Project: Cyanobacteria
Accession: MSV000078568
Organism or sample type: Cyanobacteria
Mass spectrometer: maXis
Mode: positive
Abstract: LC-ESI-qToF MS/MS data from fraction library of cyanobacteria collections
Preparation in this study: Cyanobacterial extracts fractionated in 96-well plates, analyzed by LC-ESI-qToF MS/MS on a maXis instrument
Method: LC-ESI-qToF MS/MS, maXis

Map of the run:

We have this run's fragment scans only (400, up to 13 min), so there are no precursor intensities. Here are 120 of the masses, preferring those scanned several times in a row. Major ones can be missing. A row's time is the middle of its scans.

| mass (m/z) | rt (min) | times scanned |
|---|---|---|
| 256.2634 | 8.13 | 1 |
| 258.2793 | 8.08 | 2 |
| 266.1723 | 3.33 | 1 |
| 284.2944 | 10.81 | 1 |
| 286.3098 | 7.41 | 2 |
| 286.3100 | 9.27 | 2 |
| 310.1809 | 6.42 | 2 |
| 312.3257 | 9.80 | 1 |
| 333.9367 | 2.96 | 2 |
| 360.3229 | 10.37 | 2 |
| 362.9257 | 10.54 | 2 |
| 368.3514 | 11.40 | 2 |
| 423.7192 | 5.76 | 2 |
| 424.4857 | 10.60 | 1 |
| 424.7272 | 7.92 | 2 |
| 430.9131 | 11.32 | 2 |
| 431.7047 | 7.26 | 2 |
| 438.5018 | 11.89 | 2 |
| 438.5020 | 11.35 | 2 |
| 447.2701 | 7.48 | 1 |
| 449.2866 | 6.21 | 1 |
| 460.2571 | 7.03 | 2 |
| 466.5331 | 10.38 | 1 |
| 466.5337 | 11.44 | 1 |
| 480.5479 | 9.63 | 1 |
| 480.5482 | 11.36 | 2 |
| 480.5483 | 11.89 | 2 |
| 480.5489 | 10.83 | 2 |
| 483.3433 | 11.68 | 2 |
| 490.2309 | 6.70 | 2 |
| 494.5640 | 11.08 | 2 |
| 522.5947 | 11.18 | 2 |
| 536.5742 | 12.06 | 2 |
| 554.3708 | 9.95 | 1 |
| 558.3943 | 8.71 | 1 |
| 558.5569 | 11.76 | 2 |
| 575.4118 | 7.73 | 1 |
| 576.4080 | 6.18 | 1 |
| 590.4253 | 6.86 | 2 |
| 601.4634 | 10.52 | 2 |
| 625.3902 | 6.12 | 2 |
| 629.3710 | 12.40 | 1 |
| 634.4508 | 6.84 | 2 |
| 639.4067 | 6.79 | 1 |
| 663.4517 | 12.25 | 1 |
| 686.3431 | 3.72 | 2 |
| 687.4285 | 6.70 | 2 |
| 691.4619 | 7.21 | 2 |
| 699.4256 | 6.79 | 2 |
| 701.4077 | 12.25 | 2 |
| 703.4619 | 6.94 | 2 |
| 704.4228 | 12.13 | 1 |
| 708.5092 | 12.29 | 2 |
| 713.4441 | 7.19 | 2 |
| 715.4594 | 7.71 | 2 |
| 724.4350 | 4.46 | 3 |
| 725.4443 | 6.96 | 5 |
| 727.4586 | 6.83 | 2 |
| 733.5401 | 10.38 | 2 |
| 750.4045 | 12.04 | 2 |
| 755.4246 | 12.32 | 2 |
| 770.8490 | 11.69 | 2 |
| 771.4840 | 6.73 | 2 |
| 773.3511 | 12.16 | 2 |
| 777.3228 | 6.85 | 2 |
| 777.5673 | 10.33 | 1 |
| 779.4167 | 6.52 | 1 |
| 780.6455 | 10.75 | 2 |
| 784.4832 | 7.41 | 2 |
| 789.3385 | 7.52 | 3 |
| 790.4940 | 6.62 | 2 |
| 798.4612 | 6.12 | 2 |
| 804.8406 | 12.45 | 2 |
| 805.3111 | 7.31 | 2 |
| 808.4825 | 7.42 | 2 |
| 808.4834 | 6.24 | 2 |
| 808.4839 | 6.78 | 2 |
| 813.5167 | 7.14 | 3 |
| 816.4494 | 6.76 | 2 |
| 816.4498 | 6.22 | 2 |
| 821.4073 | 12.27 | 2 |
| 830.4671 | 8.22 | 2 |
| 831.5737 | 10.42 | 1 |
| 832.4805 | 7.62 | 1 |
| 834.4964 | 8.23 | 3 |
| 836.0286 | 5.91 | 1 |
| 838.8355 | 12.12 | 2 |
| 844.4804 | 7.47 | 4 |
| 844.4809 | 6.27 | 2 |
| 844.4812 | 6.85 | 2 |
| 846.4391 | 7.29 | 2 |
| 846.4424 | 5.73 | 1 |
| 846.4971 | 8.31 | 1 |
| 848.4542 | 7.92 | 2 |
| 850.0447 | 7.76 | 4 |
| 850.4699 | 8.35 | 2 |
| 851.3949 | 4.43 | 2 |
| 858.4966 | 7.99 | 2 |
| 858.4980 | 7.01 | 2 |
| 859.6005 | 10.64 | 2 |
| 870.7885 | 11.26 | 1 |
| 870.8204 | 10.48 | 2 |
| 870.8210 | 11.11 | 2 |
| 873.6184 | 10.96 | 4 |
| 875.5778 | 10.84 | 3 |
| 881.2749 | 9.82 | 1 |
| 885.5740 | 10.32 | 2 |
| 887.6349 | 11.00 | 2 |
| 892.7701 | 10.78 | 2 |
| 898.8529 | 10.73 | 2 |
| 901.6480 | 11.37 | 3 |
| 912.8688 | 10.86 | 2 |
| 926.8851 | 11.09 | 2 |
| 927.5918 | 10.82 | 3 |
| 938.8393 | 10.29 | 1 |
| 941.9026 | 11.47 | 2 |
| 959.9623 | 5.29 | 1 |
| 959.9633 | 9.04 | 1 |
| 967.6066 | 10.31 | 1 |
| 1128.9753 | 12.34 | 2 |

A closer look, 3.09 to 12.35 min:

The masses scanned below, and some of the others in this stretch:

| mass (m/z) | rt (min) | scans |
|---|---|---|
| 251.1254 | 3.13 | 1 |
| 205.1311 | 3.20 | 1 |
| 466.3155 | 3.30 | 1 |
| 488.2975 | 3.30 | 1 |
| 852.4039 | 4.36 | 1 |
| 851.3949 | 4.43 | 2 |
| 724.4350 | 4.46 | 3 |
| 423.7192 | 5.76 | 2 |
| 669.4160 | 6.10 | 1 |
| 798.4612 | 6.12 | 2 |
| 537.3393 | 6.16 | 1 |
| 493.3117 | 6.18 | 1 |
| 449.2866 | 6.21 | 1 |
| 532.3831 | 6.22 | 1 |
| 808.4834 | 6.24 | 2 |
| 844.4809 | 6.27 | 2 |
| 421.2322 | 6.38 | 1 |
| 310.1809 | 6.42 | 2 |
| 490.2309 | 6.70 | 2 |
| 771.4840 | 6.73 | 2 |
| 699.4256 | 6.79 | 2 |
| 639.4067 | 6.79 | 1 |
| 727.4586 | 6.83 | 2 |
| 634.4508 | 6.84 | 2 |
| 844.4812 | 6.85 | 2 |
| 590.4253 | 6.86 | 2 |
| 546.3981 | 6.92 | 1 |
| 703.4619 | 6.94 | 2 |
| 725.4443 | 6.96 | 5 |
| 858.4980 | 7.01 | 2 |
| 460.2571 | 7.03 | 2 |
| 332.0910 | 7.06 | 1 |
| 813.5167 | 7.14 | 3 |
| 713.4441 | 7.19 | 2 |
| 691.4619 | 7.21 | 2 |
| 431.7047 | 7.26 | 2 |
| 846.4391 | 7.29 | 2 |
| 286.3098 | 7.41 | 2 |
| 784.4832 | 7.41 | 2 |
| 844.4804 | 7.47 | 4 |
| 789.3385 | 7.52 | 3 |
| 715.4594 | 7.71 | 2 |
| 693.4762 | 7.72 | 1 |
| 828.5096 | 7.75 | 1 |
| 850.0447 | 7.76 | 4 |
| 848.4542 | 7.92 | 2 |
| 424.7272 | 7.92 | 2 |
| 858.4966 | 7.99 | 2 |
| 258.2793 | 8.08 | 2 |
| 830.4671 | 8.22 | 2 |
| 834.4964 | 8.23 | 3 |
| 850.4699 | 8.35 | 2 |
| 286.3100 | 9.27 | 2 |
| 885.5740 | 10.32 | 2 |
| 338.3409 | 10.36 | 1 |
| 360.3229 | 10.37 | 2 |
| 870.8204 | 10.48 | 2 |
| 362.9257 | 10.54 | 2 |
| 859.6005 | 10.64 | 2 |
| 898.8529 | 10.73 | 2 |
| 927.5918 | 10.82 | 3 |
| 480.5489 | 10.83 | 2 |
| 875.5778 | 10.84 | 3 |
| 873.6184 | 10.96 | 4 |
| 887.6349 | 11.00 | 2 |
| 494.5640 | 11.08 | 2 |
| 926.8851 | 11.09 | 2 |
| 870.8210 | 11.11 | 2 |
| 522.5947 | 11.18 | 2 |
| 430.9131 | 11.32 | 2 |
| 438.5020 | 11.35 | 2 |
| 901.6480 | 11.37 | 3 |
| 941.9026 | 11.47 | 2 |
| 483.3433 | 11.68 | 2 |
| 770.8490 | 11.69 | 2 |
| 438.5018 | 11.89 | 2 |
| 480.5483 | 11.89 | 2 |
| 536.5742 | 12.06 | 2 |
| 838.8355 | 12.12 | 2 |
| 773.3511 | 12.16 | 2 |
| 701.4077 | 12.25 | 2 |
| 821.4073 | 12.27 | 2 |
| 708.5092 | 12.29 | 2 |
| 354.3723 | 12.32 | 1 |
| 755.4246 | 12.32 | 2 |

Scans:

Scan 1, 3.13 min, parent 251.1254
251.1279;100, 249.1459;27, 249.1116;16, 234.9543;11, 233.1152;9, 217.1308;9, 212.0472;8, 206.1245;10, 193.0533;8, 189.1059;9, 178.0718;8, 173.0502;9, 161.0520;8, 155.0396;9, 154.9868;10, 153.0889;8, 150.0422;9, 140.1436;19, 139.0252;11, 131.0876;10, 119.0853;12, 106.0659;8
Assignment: Best ion formula, uncertain: C12H20NaO4+. This scan alone may not settle the call.

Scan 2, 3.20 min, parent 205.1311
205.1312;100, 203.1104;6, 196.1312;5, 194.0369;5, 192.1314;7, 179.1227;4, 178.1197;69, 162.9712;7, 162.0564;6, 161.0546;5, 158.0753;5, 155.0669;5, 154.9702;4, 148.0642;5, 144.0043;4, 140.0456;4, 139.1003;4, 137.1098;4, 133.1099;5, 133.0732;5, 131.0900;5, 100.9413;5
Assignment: The ion is C10H18N2NaO+. This scan alone may not settle the call. Estimated probability 0.92.
Peaks: 205.1312 precursor | 178.1197 C9H17NNaO+ (loss of HCN) | 133.0732 C6H10N2Na+ (loss of C4H8O)

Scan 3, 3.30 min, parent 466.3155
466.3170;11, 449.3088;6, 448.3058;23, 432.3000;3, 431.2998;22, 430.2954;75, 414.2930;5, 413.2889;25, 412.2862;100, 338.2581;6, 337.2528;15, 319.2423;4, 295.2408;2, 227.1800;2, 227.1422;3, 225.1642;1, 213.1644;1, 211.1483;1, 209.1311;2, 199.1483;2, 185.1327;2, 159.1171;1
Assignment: Likely glycocholic acid, CC(CCC(=O)NCC(=O)O)C1CCC2C3C(O)CC4CC(O)CCC4(C)C3CC(O)C12C (C26H43NO6, [M+H]+). Estimated probability 0.71. Class: Steroids and steroid derivatives.
Ranked candidates for C26H43NO6 [M+H]+: glycocholic acid, CC(CCC(=O)NCC(=O)O)C1CCC2C3C(O)CC4CC(O)CCC4(C)C3CC(O)C12C (0.71) | CC(CCC(=O)NCC(=O)O)C1CCC2C3(O)CCC4CC(O)CCC4(C)C3CC(O)C12C (0.04) | none of these (0.25)
Peaks: 466.3170 precursor | 448.3058 C26H42NO5+ (loss of H2O) | 430.2954 C26H40NO4+ (loss of 2 H2O) | 412.2862 C26H38NO3+ (loss of 3 H2O) | 337.2528 C24H33O+ | 319.2423 C24H31+

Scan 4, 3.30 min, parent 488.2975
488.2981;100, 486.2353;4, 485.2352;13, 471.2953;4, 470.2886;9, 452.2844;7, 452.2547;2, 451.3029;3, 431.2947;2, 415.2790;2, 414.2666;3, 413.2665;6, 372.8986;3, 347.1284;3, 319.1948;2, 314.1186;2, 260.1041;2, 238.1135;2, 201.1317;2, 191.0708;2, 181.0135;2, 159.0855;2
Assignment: Appears at about the same time as scan 3, and together they fit one molecule, C26H43NO6, as [M+H]+ there and [M+Na]+ here. So this ion is probably C26H43NNaO6+.

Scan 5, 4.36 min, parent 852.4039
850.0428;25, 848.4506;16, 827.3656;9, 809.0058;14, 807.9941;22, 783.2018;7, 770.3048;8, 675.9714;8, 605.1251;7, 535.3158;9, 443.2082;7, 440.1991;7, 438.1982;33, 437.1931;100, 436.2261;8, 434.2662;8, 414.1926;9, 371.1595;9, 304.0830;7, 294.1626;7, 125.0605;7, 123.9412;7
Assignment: Best ion formula, uncertain: C48H60NaO12+. The selected precursor is its M+1 isotope peak.

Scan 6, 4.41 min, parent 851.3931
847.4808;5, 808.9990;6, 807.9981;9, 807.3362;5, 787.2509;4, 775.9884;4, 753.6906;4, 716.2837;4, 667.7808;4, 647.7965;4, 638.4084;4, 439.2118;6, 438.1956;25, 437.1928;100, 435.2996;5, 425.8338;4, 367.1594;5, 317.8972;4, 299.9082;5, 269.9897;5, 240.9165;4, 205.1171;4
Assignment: Best ion formula, uncertain: C48H60NaO12+. Estimated probability 0.79.
Peaks: 807.3362 C45H52NaO12+ (loss of C3H8)

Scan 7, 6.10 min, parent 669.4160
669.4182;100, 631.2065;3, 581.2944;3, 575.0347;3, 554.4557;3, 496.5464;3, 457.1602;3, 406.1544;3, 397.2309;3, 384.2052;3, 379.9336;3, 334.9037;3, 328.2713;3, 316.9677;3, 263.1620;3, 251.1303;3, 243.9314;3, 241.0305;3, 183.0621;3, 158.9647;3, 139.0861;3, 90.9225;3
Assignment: Best ion formula, uncertain: C34H62NaO11+. Another ion of the same compound would help confirm this.

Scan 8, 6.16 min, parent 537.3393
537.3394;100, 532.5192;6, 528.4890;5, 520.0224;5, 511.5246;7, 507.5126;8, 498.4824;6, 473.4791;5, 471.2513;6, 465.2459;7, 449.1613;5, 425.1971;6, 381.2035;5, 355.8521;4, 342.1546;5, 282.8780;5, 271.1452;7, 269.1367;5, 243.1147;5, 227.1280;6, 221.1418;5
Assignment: Best ion formula, uncertain: C28H50NaO8+. Another ion of the same compound would help confirm this.

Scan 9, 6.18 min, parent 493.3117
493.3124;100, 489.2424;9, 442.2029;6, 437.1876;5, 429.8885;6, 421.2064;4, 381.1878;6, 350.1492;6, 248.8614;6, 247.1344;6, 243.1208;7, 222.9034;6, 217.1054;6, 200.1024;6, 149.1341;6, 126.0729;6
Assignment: Best ion formula, uncertain: C26H46NaO7+. Another ion of the same compound would help confirm this.

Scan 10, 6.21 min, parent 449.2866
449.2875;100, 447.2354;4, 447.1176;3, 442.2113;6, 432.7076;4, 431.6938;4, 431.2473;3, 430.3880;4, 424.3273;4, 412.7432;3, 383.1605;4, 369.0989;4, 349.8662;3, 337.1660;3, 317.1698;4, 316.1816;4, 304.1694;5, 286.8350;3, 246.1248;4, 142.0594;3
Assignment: The ion is C24H42NaO6+. Another ion of the same compound would help confirm this.

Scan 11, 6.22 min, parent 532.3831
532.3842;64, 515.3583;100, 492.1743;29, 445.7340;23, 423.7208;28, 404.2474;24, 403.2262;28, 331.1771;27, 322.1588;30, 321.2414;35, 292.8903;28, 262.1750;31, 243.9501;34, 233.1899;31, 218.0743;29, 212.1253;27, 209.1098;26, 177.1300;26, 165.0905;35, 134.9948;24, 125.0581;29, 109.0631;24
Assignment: Best ion formula, uncertain: C28H54NO8+. This scan alone may not settle the call.

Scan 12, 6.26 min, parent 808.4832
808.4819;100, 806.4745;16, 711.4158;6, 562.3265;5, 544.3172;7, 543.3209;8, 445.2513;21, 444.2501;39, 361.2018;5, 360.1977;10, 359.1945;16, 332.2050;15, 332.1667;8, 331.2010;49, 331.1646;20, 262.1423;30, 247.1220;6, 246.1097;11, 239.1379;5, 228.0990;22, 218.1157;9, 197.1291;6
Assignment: Likely formula C44H65N5O9 ([M+H]+, ion C44H66N5O9+). Estimated probability 0.95. Class: Peptidomimetics.
Ranked candidates for C44H65N5O9 [M+H]+: Viequeamide b, C#CCCCC1OC(=O)C(C(C)C)NC(=O)C(C)N(C)C(=O)C2CCCN2C(=O)C(Cc2ccccc2)OC(=O)C(C(C)C)N(C)C(=O)C(C(C)C)NC(=O)C1(C)C (0.12) | none of these (0.88)
Peaks: 247.1220 C17H15N2+ | 239.1379 C12H19N2O3+ | 228.0990 C9H14N3O4+ | 197.1291 C10H17N2O2+

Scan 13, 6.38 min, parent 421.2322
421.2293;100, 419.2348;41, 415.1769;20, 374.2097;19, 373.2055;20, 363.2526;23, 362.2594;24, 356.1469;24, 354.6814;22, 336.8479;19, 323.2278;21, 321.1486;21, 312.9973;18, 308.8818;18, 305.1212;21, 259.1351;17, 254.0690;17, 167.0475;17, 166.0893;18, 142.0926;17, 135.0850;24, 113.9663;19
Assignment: Best ion formula, uncertain: C18H39NaO7P+. This scan alone may not settle the call. Some main peaks are unassigned, so the spectrum may be mixed.

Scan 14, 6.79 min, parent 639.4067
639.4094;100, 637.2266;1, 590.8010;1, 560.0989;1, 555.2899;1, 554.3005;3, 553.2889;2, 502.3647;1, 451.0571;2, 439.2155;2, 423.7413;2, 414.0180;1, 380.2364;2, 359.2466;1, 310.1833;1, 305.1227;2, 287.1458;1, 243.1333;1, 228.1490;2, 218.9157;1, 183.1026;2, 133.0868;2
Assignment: Best ion formula, uncertain: C33H60NaO10+. Another ion of the same compound would help confirm this.

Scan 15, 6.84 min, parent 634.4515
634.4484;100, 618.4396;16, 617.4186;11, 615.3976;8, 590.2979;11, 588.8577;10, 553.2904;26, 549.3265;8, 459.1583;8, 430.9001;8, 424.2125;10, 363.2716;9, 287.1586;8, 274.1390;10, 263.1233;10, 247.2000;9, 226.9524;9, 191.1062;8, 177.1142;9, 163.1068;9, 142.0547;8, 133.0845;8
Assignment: Best ion formula, uncertain: C33H64NO10+.

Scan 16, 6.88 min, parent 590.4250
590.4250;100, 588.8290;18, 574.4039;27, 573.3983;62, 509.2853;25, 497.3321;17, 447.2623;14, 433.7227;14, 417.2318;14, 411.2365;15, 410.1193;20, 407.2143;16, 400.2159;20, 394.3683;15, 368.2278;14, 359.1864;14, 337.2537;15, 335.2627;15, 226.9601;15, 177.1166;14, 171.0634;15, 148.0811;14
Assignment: Best ion formula, uncertain: C31H60NO9+. Estimated probability 0.64.
Peaks: 590.4250 precursor | 573.3983 C31H57O9+ (loss of NH3) | 447.2623 C22H39O9+ | 394.3683 C25H48NO2+ | 368.2278 C16H34NO8+ | 171.0634 C8H11O4+

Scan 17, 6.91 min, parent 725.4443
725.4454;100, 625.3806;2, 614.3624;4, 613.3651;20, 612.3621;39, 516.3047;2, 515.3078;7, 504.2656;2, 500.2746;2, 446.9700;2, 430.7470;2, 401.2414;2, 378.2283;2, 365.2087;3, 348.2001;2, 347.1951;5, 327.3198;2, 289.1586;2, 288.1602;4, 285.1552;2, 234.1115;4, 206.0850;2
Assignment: Likely formula C38H62N4O8 ([M+Na]+, ion C38H62N4NaO8+). Estimated probability 0.93. Class: Peptidomimetics.
Ranked candidates for C38H62N4O8 [M+Na]+: C#CCCCC1OC(=O)C(C(C)C)N(C)C(=O)C2CCCN2C(=O)C(C(C)CC)OC(=O)C(C(C)CC)N(C)C(=O)C(C(C)C)NC(=O)C1C (in silico) (0.07) | C#CCCCCC1OC(=O)C(C(C)C)N(C)C(=O)C2CCCN2C(=O)C(C(C)CC)OC(=O)C(C(C)C)N(C)C(=O)C(C(C)C)NC(=O)C1C (in silico) (0.06) | none of these (0.87)

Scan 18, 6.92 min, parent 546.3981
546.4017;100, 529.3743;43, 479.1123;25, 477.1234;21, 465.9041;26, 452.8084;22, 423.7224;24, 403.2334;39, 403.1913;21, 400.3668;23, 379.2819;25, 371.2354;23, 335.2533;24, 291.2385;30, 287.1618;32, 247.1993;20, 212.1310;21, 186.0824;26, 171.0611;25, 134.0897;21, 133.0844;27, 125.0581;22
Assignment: Best ion formula, uncertain: C29H56NO8+.

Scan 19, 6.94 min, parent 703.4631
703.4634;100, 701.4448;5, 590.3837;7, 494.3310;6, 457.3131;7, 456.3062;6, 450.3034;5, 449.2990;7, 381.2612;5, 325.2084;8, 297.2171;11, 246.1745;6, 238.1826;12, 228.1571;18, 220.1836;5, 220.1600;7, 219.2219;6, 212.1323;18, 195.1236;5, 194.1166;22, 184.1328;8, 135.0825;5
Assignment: Appears at about the same time as scan 17, and together they fit one molecule, C38H62N4O8, as [M+Na]+ there and [M+H]+ here. That would make the ion C38H63N4O8+.
Peaks: 703.4634 precursor | 297.2171 C16H29N2O3+ | 238.1826 C14H24NO2+ | 228.1571 C12H22NO3+ | 194.1166 C11H16NO2+ | 184.1328 C10H18NO2+

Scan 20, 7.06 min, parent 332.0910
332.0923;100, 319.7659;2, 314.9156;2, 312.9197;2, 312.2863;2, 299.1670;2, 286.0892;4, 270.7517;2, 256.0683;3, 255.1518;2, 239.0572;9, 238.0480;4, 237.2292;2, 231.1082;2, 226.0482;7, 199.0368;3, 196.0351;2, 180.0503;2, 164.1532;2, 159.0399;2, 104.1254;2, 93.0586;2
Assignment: Best ion formula, uncertain: C20H14NO4+.

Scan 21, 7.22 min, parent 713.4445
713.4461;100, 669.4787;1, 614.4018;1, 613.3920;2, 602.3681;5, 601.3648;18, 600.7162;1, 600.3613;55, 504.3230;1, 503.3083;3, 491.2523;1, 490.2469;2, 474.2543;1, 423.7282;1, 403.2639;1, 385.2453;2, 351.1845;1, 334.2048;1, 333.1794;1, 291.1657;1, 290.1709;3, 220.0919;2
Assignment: Likely formula C37H62N4O8 ([M+Na]+, ion C37H62N4NaO8+). Estimated probability 0.97. Class: Peptidomimetics.
Ranked candidates for C37H62N4O8 [M+Na]+: C=CCCCC1OC(=O)C(C(C)C)N(C)C(=O)C2CCCN2C(=O)C(C(C)C)OC(=O)C(C(C)CC)N(C)C(=O)C(C(C)C)NC(=O)C1C (in silico) (0.10) | none of these (0.90)

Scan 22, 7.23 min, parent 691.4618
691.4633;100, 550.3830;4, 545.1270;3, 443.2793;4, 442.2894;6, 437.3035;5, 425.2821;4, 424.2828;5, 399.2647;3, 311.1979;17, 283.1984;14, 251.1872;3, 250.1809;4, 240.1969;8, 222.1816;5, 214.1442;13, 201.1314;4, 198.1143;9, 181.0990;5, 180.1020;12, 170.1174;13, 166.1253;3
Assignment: Comes out with scan 21, and together they fit one molecule, C37H62N4O8, as [M+Na]+ there and [M+H]+ here. The ion is then C37H63N4O8+.
Peaks: 691.4633 precursor | 442.2894 C22H40N3O6+ | 250.1809 C15H24NO2+ | 240.1969 C14H26NO2+ | 222.1816 C9H24N3O3+ | 214.1442 C11H20NO3+ | 198.1143 C10H16NO3+ | 180.1020 C10H14NO2+ | 170.1174 C9H16NO2+

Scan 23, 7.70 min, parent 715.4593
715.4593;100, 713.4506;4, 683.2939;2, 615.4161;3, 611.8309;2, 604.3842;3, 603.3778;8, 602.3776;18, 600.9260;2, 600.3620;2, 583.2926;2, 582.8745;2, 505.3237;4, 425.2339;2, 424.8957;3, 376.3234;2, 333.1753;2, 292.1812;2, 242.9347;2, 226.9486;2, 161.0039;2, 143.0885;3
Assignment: Likely formula C37H64N4O8 ([M+Na]+, ion C37H64N4NaO8+). This scan alone may not settle the call. Estimated probability 0.77.
Ranked candidates for C37H64N4O8 [M+Na]+: Veraguamide I, (rel)-, CCCCCC1OC(=O)C(C(C)C)N(C)C(=O)C2CCCN2C(=O)C(C(C)CC)OC(=O)C(C(C)C)N(C)C(=O)C(C(C)C)N=C(O)C1C (0.35) | CCCCCCC1OC(=O)C(C(C)C)N(C)C(=O)C2CCCN2C(=O)C(C(C)C)OC(=O)C(C(C)C)N(C)C(=O)C(C(C)C)NC(=O)C1C (in silico) (0.03) | none of these (0.62)
Peaks: 715.4593 precursor | 376.3234 C24H42NO2+

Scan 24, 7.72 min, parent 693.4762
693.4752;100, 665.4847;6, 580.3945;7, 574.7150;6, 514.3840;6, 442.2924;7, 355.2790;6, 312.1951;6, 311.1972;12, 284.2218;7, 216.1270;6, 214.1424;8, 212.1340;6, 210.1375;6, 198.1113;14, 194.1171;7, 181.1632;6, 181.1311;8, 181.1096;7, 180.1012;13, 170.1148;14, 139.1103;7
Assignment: Appears at about the same time as scan 23, and together they fit one molecule, C37H64N4O8, as [M+Na]+ there and [M+H]+ here. The ion is then C37H65N4O8+.
Peaks: 665.4847 C36H65N4O7+ (loss of CO) | 284.2218 C16H30NO3+ | 214.1424 C11H20NO3+ | 198.1113 C10H16NO3+ | 194.1171 C11H16NO2+ | 181.1311 C5H17N4O3+ | 180.1012 C10H14NO2+

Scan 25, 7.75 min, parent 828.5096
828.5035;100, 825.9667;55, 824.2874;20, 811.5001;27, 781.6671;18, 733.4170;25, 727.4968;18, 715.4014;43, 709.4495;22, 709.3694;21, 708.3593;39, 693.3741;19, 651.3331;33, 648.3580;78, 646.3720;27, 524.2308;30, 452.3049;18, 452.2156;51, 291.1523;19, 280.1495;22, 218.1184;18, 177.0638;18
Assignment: Likely formula C42H71N5O10 ([M+Na]+, ion C42H71N5NaO10+). Estimated probability 0.75. Class: Peptidomimetics. Another ion of the same compound would help confirm this.
Peaks: 828.5035 precursor | 218.1184 C13H16NO2+

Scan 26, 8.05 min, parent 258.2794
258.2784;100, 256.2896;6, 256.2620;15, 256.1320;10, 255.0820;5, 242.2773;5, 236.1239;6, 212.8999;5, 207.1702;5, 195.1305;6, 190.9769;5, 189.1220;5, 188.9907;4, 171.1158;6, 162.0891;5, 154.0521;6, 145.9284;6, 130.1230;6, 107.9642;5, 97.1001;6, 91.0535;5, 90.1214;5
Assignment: Best ion formula, uncertain: C16H36NO+. This scan alone may not settle the call.

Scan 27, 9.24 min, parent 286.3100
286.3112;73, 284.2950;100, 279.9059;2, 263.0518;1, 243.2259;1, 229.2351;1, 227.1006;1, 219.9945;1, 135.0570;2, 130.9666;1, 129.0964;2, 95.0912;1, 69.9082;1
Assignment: Best ion formula, uncertain: C18H40NO+.

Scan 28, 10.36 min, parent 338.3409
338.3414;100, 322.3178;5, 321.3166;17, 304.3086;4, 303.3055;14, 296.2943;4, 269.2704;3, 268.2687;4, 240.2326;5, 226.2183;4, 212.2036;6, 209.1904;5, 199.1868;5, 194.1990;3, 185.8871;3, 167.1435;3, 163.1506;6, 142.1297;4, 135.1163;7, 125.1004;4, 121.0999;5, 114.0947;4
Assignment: Likely the lipid FA 22:1 amide (C22H43NO, [M+H]+).

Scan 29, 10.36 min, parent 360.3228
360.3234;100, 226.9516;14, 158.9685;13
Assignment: Appears at about the same time as scan 28, and the two masses fit one molecule, C22H43NO, as [M+H]+ there and [M+Na]+ here. The ion is then C22H43NNaO+.

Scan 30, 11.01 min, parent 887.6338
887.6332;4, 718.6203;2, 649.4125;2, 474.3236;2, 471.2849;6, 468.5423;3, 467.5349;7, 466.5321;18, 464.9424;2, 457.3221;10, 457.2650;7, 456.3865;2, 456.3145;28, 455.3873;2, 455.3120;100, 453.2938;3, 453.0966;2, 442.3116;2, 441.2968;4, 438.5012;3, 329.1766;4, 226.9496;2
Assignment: The ion is C54H88NaO8+. Estimated probability 0.91.

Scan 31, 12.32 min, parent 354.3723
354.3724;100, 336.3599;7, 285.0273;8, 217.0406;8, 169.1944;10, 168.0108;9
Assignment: Best ion formula, uncertain: C23H48NO+.

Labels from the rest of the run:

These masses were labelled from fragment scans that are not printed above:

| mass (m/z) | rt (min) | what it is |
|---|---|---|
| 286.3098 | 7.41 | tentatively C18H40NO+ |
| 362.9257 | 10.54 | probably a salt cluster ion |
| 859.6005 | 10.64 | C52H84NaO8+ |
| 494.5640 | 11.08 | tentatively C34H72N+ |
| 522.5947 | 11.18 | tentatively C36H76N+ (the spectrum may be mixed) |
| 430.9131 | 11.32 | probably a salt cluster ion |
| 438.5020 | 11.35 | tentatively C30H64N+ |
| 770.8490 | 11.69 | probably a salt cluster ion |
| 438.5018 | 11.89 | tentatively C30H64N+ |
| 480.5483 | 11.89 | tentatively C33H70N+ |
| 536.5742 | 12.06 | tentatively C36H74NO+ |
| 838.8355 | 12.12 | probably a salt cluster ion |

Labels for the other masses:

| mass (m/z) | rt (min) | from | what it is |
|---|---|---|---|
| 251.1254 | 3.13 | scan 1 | tentatively C12H20NaO4+ |
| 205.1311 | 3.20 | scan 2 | probably C10H18N2NaO+ |
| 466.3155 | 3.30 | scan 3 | likely glycocholic acid, C26H43NO6 [M+H]+ |
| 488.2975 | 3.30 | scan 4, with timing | probably [M+Na]+ of the molecule that gives 466.3155 (likely glycocholic acid) |
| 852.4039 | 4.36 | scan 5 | perhaps an isotope peak of C48H60NaO12+ |
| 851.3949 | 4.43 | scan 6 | tentatively C48H60NaO12+ |
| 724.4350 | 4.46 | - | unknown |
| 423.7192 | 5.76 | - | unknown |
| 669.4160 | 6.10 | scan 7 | tentatively C34H62NaO11+ |
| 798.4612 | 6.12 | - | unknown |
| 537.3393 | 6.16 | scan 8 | tentatively C28H50NaO8+ |
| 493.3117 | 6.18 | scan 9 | tentatively C26H46NaO7+ |
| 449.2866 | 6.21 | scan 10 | probably C24H42NaO6+ |
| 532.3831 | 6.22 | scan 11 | tentatively C28H54NO8+ |
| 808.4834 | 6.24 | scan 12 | probably C44H65N5O9 [M+H]+ |
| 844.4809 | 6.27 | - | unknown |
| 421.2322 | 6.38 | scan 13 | tentatively C18H39NaO7P+ (the spectrum may be mixed) |
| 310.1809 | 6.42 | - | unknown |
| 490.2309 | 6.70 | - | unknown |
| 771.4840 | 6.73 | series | likely an ethoxylated polymer, in a series with steps of C2H4O |
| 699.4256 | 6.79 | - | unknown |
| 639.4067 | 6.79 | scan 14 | tentatively C33H60NaO10+, in a PEG-type series, so probably a contaminant |
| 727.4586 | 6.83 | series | likely an ethoxylated polymer, in a series with steps of C2H4O |
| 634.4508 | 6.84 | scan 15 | tentatively C33H64NO10+ |
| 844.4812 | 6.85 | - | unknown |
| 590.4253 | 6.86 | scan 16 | tentatively C31H60NO9+ |
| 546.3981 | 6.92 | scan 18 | tentatively C29H56NO8+ |
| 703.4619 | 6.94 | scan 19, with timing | probably [M+H]+ of the molecule that gives 725.4443 (C38H62N4O8) |
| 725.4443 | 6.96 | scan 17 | probably C38H62N4O8 [M+Na]+ |
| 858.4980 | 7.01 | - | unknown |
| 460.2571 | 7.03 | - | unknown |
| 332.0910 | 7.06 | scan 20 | tentatively C20H14NO4+ |
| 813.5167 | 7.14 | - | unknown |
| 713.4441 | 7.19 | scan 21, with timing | probably [M+Na]+ of the molecule that gives 691.4619 (C37H62N4O8) |
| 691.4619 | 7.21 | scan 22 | probably C37H62N4O8 [M+H]+ |
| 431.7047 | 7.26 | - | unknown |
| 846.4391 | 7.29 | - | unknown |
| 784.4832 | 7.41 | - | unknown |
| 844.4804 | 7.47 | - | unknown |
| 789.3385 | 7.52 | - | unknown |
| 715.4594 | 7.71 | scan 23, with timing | probably [M+Na]+ of the molecule that gives 693.4762 (C37H64N4O8) |
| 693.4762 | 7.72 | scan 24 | probably C37H64N4O8 [M+H]+ |
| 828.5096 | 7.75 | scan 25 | probably C42H71N5O10 [M+Na]+ |
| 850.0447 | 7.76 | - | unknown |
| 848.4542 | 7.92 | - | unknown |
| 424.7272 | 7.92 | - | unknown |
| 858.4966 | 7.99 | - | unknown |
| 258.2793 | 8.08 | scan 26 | tentatively C16H36NO+ |
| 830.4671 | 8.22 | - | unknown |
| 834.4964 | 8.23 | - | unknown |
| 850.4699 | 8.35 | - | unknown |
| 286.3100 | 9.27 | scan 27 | tentatively C18H40NO+ |
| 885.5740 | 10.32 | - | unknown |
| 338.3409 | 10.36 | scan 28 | likely FA 22:1 amide, C22H43NO [M+H]+, usually a lab contaminant |
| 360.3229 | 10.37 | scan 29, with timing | probably [M+Na]+ of the molecule that gives 338.3409 (likely FA 22:1 amide), usually a lab contaminant |
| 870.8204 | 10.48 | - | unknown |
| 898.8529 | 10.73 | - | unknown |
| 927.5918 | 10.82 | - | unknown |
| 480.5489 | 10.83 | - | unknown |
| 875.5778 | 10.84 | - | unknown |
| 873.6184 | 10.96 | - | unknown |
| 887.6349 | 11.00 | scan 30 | C54H88NaO8+ |
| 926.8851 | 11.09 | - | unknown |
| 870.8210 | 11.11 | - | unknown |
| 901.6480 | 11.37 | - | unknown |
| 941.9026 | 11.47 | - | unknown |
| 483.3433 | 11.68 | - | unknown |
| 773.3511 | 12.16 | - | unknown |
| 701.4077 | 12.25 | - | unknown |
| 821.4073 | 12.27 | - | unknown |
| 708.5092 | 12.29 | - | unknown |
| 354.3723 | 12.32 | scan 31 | tentatively C23H48NO+ |
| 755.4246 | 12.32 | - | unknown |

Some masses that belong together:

- At 3.30 min, 2 masses probably come from one molecule, likely glycocholic acid (C26H43NO6): 466.3155 [M+H]+ and 488.2975 [M+Na]+.
- At 6.96 min, 2 masses probably come from one molecule, C38H62N4O8: 725.4443 [M+Na]+ and 703.4619 [M+H]+.
- At 7.21 min, 2 masses probably come from one molecule, C37H62N4O8: 691.4619 [M+H]+ and 713.4441 [M+Na]+.
- At 7.72 min, 2 masses probably come from one molecule, C37H64N4O8: 693.4762 [M+H]+ and 715.4594 [M+Na]+.
- At 10.36 min, 2 masses probably come from one molecule, likely FA 22:1 amide (C22H43NO), usually a lab contaminant: 338.3409 [M+H]+ and 360.3229 [M+Na]+.